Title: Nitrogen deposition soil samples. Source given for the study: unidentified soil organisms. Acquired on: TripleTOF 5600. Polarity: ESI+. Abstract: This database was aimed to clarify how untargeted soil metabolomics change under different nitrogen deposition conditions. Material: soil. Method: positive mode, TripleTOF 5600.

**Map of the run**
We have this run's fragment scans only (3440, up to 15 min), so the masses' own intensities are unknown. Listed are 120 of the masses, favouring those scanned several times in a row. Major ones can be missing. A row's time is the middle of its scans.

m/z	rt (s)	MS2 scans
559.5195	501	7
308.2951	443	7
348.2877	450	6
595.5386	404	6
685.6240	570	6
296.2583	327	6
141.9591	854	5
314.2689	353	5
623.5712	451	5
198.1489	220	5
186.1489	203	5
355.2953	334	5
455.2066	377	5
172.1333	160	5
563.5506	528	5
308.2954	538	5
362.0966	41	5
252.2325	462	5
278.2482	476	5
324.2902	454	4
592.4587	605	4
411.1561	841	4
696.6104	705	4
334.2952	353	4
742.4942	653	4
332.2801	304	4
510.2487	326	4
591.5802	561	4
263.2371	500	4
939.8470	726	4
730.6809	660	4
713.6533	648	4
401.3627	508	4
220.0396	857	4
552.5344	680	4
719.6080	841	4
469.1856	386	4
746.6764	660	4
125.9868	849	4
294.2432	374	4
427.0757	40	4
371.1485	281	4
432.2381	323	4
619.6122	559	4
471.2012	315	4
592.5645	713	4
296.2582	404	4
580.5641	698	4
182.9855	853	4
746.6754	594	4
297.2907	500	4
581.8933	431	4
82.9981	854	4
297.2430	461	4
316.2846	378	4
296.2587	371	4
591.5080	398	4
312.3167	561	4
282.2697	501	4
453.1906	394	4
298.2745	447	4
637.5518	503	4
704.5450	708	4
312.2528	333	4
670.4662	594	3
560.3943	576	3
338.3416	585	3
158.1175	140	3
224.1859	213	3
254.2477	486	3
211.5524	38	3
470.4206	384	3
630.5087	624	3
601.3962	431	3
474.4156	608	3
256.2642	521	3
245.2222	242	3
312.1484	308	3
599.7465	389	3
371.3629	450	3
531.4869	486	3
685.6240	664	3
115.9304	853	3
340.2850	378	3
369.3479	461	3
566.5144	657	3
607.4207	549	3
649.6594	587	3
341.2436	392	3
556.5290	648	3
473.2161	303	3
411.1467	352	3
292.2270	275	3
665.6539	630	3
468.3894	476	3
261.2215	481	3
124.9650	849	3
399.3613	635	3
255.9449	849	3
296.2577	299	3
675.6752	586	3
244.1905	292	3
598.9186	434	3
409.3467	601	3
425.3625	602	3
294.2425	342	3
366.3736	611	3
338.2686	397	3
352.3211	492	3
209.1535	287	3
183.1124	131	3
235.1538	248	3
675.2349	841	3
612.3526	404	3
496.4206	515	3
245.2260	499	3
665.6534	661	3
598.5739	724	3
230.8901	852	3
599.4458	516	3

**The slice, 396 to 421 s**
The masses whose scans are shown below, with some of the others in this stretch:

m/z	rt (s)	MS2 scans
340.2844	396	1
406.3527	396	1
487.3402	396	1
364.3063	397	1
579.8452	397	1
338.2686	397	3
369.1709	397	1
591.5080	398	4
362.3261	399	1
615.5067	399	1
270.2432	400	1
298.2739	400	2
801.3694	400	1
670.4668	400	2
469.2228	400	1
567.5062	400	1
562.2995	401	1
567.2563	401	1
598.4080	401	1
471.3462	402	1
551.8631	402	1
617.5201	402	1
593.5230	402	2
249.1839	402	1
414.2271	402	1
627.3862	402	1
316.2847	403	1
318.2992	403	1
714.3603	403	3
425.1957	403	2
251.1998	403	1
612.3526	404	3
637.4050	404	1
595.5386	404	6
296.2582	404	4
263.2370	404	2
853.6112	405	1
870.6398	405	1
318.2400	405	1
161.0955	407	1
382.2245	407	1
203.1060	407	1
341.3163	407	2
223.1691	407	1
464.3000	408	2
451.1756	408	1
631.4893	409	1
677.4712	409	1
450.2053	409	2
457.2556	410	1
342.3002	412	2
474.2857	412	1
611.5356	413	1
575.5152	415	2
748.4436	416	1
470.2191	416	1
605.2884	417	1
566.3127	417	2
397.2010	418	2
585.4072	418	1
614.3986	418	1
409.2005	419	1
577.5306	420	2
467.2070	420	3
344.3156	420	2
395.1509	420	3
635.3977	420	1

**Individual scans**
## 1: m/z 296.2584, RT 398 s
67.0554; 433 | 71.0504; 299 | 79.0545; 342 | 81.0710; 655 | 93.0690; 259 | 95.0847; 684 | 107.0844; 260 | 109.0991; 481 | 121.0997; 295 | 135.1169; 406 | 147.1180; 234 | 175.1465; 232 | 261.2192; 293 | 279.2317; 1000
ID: The ion is C18H34NO2+.
Peaks:
67.0554 C5H7+
71.0504 C4H7O+
79.0545 C6H7+
81.0710 C6H9+
93.0690 C7H9+
95.0847 C7H11+
107.0844 C8H11+
135.1169 C10H15+
147.1180 C11H15+
261.2192 C18H29O+ (H2O + NH3 lost)
279.2317 C18H31O2+ (NH3 lost)

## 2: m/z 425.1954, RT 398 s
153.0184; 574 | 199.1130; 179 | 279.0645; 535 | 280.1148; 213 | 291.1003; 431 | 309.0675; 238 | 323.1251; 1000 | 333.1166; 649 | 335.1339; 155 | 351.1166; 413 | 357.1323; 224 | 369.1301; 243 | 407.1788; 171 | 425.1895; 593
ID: Mass differences fit C5H8 to 357.1323.

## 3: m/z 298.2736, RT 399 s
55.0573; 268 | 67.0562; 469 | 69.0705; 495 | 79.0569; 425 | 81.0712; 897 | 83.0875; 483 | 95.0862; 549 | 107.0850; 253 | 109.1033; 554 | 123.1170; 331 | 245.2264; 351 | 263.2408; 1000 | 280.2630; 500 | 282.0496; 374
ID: The ion is C18H36NO2+.
Peaks:
69.0705 C5H9+
81.0712 C6H9+
95.0862 C7H11+
107.0850 C8H11+
123.1170 C9H15+
245.2264 C18H29+ (2 H2O + NH3 lost)
280.2630 C18H34NO+ (H2O lost)

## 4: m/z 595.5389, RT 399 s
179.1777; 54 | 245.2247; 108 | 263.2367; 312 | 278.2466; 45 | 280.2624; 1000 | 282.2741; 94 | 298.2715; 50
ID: Ion formula probably C36H71N2O4+.
Peaks:
263.2367 C18H31O+
278.2466 C18H32NO+
280.2624 C18H34NO+
298.2715 C18H36NO2+

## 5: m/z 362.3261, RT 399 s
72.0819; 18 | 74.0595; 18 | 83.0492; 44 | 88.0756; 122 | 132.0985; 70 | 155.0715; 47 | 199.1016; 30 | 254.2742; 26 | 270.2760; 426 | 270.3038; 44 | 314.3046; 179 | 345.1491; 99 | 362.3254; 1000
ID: The ion is C20H44NO4+. This scan alone may not settle the call.

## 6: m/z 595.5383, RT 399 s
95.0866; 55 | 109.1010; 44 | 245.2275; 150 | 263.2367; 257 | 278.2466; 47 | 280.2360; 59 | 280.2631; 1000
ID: Ion formula probably C36H71N2O4+.
Peaks:
95.0866 C7H11+
109.1010 C8H13+
245.2275 C18H29+
263.2367 C18H31O+
278.2466 C18H32NO+
280.2631 C18H34NO+

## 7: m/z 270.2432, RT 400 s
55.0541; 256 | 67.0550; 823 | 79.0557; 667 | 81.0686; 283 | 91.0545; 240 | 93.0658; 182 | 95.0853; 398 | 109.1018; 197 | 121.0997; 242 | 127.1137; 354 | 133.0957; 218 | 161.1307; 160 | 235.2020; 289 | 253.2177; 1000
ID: The ion is C16H32NO2+.
Peaks:
55.0541 C4H7+
67.0550 C5H7+
79.0557 C6H7+
81.0686 C6H9+
91.0545 C7H7+
95.0853 C7H11+
109.1018 C8H13+
253.2177 C16H29O2+ (NH3 lost)

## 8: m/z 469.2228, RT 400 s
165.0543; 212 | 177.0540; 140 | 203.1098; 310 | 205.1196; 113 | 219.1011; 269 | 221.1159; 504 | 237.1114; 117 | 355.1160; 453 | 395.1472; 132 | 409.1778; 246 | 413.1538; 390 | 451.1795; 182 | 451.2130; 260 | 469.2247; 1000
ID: Ion formula probably C27H33O7+.
Peaks:
165.0543 C9H9O3+
177.0540 C10H9O3+
219.1011 C13H15O3+
221.1159 C13H17O3+
237.1114 C13H17O4+
355.1160 C20H19O6+
395.1472 C23H23O6+ (C4H10O lost)
451.2130 C27H31O6+ (H2O lost)
469.2247 C27H33O7+ precursor

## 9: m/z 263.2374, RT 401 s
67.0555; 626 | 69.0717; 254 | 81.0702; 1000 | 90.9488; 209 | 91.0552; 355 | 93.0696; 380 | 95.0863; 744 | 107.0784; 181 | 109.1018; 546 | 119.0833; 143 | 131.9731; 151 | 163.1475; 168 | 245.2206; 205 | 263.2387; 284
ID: The ion is C18H31O+. This scan alone may not settle the call.
Peaks:
67.0555 C5H7+
81.0702 C6H9+
91.0552 C7H7+
93.0696 C7H9+
95.0863 C7H11+
109.1018 C8H13+
163.1475 C12H19+
263.2387 C18H31O+ precursor

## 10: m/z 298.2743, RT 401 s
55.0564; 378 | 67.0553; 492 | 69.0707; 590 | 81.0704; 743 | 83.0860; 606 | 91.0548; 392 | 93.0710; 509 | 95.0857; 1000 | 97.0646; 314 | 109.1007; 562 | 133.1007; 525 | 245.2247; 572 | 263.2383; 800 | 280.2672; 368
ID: Ion C18H36NO2+, likely [M+H]+ of C18H35NO2; structure open.
Peaks:
67.0553 C5H7+
69.0707 C5H9+
81.0704 C6H9+
83.0860 C6H11+
91.0548 C7H7+
93.0710 C7H9+
95.0857 C7H11+
97.0646 C6H9O+
109.1007 C8H13+
133.1007 C10H13+
245.2247 C18H29+ (2 H2O + NH3 lost)
263.2383 C18H31O+ (H2O + NH3 lost)

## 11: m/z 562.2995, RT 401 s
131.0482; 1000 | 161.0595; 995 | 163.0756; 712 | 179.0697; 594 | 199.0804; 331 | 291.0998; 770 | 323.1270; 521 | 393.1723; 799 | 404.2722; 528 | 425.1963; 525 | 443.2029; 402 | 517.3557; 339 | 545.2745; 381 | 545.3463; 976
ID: Tentatively COc1cc(C(O)C(COC(=O)CC(C)C)Oc2ccc(C=CCOC(=O)CC(C)C)cc2OC)ccc1O or a related isomer (C30H40O9, [M+NH4]+).
Peaks:
131.0482 C9H7O+
161.0595 C10H9O2+
163.0756 C10H11O2+
179.0697 C10H11O3+
199.0804 C6H15O7+
291.0998 C19H15O3+
443.2029 C25H31O7+
545.2745 C30H41O9+ (NH3 lost)
Chance of each structure for C30H40O9 [M+NH4]+:
0.26 COc1cc(C(O)C(COC(=O)CC(C)C)Oc2ccc(C=CCOC(=O)CC(C)C)cc2OC)ccc1O
0.74 other

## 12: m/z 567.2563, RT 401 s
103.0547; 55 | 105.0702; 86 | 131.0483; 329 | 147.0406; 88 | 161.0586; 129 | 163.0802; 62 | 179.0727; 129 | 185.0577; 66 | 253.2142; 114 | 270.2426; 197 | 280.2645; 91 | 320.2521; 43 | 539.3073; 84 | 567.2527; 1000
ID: Comes out with scan 11, and the two masses fit one molecule, C30H40O9, as [M+NH4]+ there and [M+Na]+ here. Tentatively COc1cc(C(O)C(COC(=O)CC(C)C)Oc2ccc(C=CCOC(=O)CC(C)C)cc2OC)ccc1O (C30H40O9, [M+Na]+).
Peaks:
103.0547 C8H7+
105.0702 C8H9+
147.0406 C7H8NaO2+
185.0577 C10H10NaO2+
567.2527 C30H40NaO9+ precursor
Chance of each structure for C30H40O9 [M+Na]+:
0.60 COc1cc(C(O)C(COC(=O)CC(C)C)Oc2ccc(C=CCOC(=O)CC(C)C)cc2OC)ccc1O
0.40 other

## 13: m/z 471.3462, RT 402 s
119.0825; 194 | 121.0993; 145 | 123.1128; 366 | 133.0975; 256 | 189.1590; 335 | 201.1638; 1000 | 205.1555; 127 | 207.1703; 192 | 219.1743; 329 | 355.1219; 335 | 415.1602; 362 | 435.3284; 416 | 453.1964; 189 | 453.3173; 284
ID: The ion is C30H47O4+.

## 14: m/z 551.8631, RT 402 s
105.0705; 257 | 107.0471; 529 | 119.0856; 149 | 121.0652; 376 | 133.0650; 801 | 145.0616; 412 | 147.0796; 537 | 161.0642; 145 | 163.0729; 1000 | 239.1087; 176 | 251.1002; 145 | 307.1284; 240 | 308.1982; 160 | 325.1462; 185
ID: Low-mass fragments fit 119.0856 C9H11+, 105.0705 C8H9+.

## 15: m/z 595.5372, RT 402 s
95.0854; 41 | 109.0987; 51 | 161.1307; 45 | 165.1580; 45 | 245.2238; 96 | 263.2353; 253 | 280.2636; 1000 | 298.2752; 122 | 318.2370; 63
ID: Ion formula probably C36H71N2O4+.
Peaks:
95.0854 C7H11+
245.2238 C13H29N2O2+
280.2636 C18H34NO+
298.2752 C18H36NO2+

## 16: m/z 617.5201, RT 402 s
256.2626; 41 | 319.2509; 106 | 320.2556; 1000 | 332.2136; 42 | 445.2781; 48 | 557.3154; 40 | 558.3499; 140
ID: Elutes with scan 10, and the two masses fit one molecule, C18H35NO2, as [M+H]+ there and [2M+Na]+ here. That would make the ion C36H70N2NaO4+.
Peaks:
256.2626 C16H34NO+
320.2556 C18H35NNaO2+

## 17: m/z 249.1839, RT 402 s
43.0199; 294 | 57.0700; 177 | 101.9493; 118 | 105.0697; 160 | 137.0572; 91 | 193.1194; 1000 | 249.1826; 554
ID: The ion is C16H25O2+. This scan alone may not settle the call. Much of the strong signal is not assigned to this ion.

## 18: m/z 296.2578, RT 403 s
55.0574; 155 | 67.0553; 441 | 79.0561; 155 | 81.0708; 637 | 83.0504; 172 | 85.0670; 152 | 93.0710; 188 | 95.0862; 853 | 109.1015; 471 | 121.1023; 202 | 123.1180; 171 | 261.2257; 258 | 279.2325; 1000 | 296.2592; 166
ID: The ion is C18H34NO2+.
Peaks:
67.0553 C5H7+
81.0708 C6H9+
83.0504 C5H7O+
93.0710 C7H9+
95.0862 C7H11+
109.1015 C8H13+
121.1023 C9H13+
123.1180 C9H15+
279.2325 C18H31O2+ (NH3 lost)
296.2592 C18H34NO2+ precursor

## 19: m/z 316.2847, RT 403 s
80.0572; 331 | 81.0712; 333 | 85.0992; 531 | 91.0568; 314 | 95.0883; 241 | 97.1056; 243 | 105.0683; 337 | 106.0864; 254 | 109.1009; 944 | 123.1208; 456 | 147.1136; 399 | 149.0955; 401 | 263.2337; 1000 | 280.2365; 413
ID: Ion formula probably C18H38NO3+.

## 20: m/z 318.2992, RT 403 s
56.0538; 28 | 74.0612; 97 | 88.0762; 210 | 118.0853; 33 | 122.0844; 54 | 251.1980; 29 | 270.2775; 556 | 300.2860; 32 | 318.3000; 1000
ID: The ion is C18H40NO3+.
Peaks:
74.0612 C3H8NO+
88.0762 C4H10NO+
118.0853 C5H12NO2+
270.2775 C17H36NO+ (CH4O2 lost)
318.3000 C18H40NO3+ precursor
Chance of each structure for C18H39NO3 [M+H]+:
0.27 N,N-bis(2-hydroxyethyl)tetradecan-1-amine oxide, CCCCCCCCCCCCCC[N+]([O-])(CCO)CCO
0.73 other

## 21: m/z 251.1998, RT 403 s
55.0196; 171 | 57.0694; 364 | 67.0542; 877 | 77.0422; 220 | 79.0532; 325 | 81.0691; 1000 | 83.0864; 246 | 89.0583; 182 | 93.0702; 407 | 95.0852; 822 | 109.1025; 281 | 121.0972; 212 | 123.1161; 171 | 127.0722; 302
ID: The ion is C16H27O2+. Likely class: Fatty Acyls.
Peaks:
57.0694 C4H9+
67.0542 C5H7+
79.0532 C6H7+
81.0691 C6H9+
83.0864 C6H11+
93.0702 C7H9+
95.0852 C7H11+
109.1025 C8H13+
123.1161 C9H15+

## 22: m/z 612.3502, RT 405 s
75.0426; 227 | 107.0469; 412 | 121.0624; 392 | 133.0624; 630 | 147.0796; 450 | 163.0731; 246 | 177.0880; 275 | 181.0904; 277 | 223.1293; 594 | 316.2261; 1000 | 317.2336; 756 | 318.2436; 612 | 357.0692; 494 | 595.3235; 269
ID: Formula candidates: C30H50N3O10+ 0.16. Mass differences fit NH3 to 595.3235. Low-mass fragments fit 75.0426 C3H7O2+.

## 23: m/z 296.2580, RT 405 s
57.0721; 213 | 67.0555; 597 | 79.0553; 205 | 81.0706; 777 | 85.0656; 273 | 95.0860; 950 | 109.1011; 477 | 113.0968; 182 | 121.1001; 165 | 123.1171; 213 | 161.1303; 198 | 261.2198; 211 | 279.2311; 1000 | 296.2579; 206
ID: The ion is C18H34NO2+.
Peaks:
67.0555 C5H7+
79.0553 C6H7+
81.0706 C6H9+
85.0656 C5H9O+
95.0860 C7H11+
109.1011 C8H13+
113.0968 C7H13O+
121.1001 C9H13+
123.1171 C9H15+
261.2198 C18H29O+ (H2O + NH3 lost)
279.2311 C18H31O2+ (NH3 lost)
296.2579 C18H34NO2+ precursor

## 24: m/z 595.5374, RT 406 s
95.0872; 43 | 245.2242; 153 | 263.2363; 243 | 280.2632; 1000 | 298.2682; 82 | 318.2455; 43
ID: Ion formula probably C36H71N2O4+.
Peaks:
245.2242 C13H29N2O2+
263.2363 C18H31O+
280.2632 C18H34NO+
318.2455 C20H32NO2+

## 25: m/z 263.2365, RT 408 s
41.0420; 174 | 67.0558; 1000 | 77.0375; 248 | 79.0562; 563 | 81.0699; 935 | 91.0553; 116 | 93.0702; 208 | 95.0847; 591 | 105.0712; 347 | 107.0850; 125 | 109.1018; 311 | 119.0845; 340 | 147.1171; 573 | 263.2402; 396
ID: Ion C18H31O+, likely [M+H]+ of C18H30O; structure open.
Peaks:
77.0375 C6H5+
81.0699 C6H9+
91.0553 C7H7+
93.0702 C7H9+
95.0847 C7H11+
105.0712 C8H9+
107.0850 C8H11+
109.1018 C8H13+
119.0845 C9H11+
147.1171 C11H15+
263.2402 C18H31O+ precursor

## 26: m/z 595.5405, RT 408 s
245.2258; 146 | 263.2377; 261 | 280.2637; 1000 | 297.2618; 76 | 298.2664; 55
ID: The ion is C36H71N2O4+.
Peaks:
245.2258 C18H29+
263.2377 C18H31O+
280.2637 C18H34NO+

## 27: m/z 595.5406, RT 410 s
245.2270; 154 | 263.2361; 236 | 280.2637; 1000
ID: Ion formula probably C36H71N2O4+.
Peaks:
245.2270 C18H29+
263.2361 C18H31O+
280.2637 C18H34NO+

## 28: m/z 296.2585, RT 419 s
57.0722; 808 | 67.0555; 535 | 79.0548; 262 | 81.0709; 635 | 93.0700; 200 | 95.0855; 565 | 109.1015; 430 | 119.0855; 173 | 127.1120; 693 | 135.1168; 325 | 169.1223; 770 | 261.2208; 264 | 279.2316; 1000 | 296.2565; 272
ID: The ion is C18H34NO2+. May be an in-source fragment.
Peaks:
67.0555 C5H7+
79.0548 C6H7+
81.0709 C6H9+
93.0700 C7H9+
95.0855 C7H11+
109.1015 C8H13+
119.0855 C9H11+
127.1120 C8H15O+
135.1168 C10H15+
169.1223 C10H17O2+
261.2208 C18H29O+ (H2O + NH3 lost)
279.2316 C18H31O2+ (NH3 lost)
296.2565 C18H34NO2+ precursor

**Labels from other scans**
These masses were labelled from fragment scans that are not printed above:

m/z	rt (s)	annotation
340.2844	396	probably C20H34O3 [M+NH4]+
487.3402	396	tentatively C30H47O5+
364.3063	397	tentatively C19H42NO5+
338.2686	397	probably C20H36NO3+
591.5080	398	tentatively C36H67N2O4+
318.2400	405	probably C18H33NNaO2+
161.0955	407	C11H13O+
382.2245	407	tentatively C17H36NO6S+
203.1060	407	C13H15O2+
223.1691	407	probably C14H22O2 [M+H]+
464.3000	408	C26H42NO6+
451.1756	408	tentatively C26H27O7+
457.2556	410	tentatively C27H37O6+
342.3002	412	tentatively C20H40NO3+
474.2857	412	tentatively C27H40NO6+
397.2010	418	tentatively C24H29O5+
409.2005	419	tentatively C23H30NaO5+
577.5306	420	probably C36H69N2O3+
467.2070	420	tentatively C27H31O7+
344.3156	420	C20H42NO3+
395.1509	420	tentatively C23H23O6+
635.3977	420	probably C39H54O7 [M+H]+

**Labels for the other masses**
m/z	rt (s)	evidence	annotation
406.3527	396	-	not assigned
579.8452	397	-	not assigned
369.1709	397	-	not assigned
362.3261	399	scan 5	probably C20H44NO4+
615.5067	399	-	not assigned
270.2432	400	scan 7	C16H32NO2+
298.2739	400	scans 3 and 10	probably C18H35NO2 [M+H]+
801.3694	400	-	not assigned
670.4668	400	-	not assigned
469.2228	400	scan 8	tentatively C27H33O7+
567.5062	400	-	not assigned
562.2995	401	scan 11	tentatively COc1cc(C(O)C(COC(=O)CC(C)C)Oc2ccc(C=CCOC(=O)CC(C)C)cc2OC)ccc1O or an isomer, C30H40O9 [M+NH4]+
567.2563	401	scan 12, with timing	probably [M+Na]+ of the molecule that gives 562.2995 (C30H40O9)
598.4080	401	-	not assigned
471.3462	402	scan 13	probably C30H47O4+
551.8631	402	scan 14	not assigned
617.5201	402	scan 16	tentatively C36H70N2NaO4+
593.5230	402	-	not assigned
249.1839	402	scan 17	probably C16H25O2+ (the spectrum may be mixed)
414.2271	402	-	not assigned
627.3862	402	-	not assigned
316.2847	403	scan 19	tentatively C18H38NO3+
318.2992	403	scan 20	C18H40NO3+
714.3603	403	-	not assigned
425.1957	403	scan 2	not assigned
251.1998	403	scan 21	C16H27O2+
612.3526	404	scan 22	not assigned
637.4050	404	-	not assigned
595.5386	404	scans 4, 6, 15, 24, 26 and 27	tentatively C36H71N2O4+
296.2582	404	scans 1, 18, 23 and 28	C18H34NO2+
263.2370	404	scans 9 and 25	probably C18H30O [M+H]+
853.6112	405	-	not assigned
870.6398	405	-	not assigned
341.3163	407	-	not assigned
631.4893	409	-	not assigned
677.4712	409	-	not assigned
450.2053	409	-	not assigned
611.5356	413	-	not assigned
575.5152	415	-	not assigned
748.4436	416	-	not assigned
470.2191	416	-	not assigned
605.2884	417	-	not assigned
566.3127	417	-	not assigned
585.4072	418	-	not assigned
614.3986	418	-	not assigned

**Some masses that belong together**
- At 401 s, 2 masses probably come from one molecule, tentatively COc1cc(C(O)C(COC(=O)CC(C)C)Oc2ccc(C=CCOC(=O)CC(C)C)cc2OC)ccc1O or an isomer (C30H40O9): 562.2995 [M+NH4]+ and 567.2563 [M+Na]+.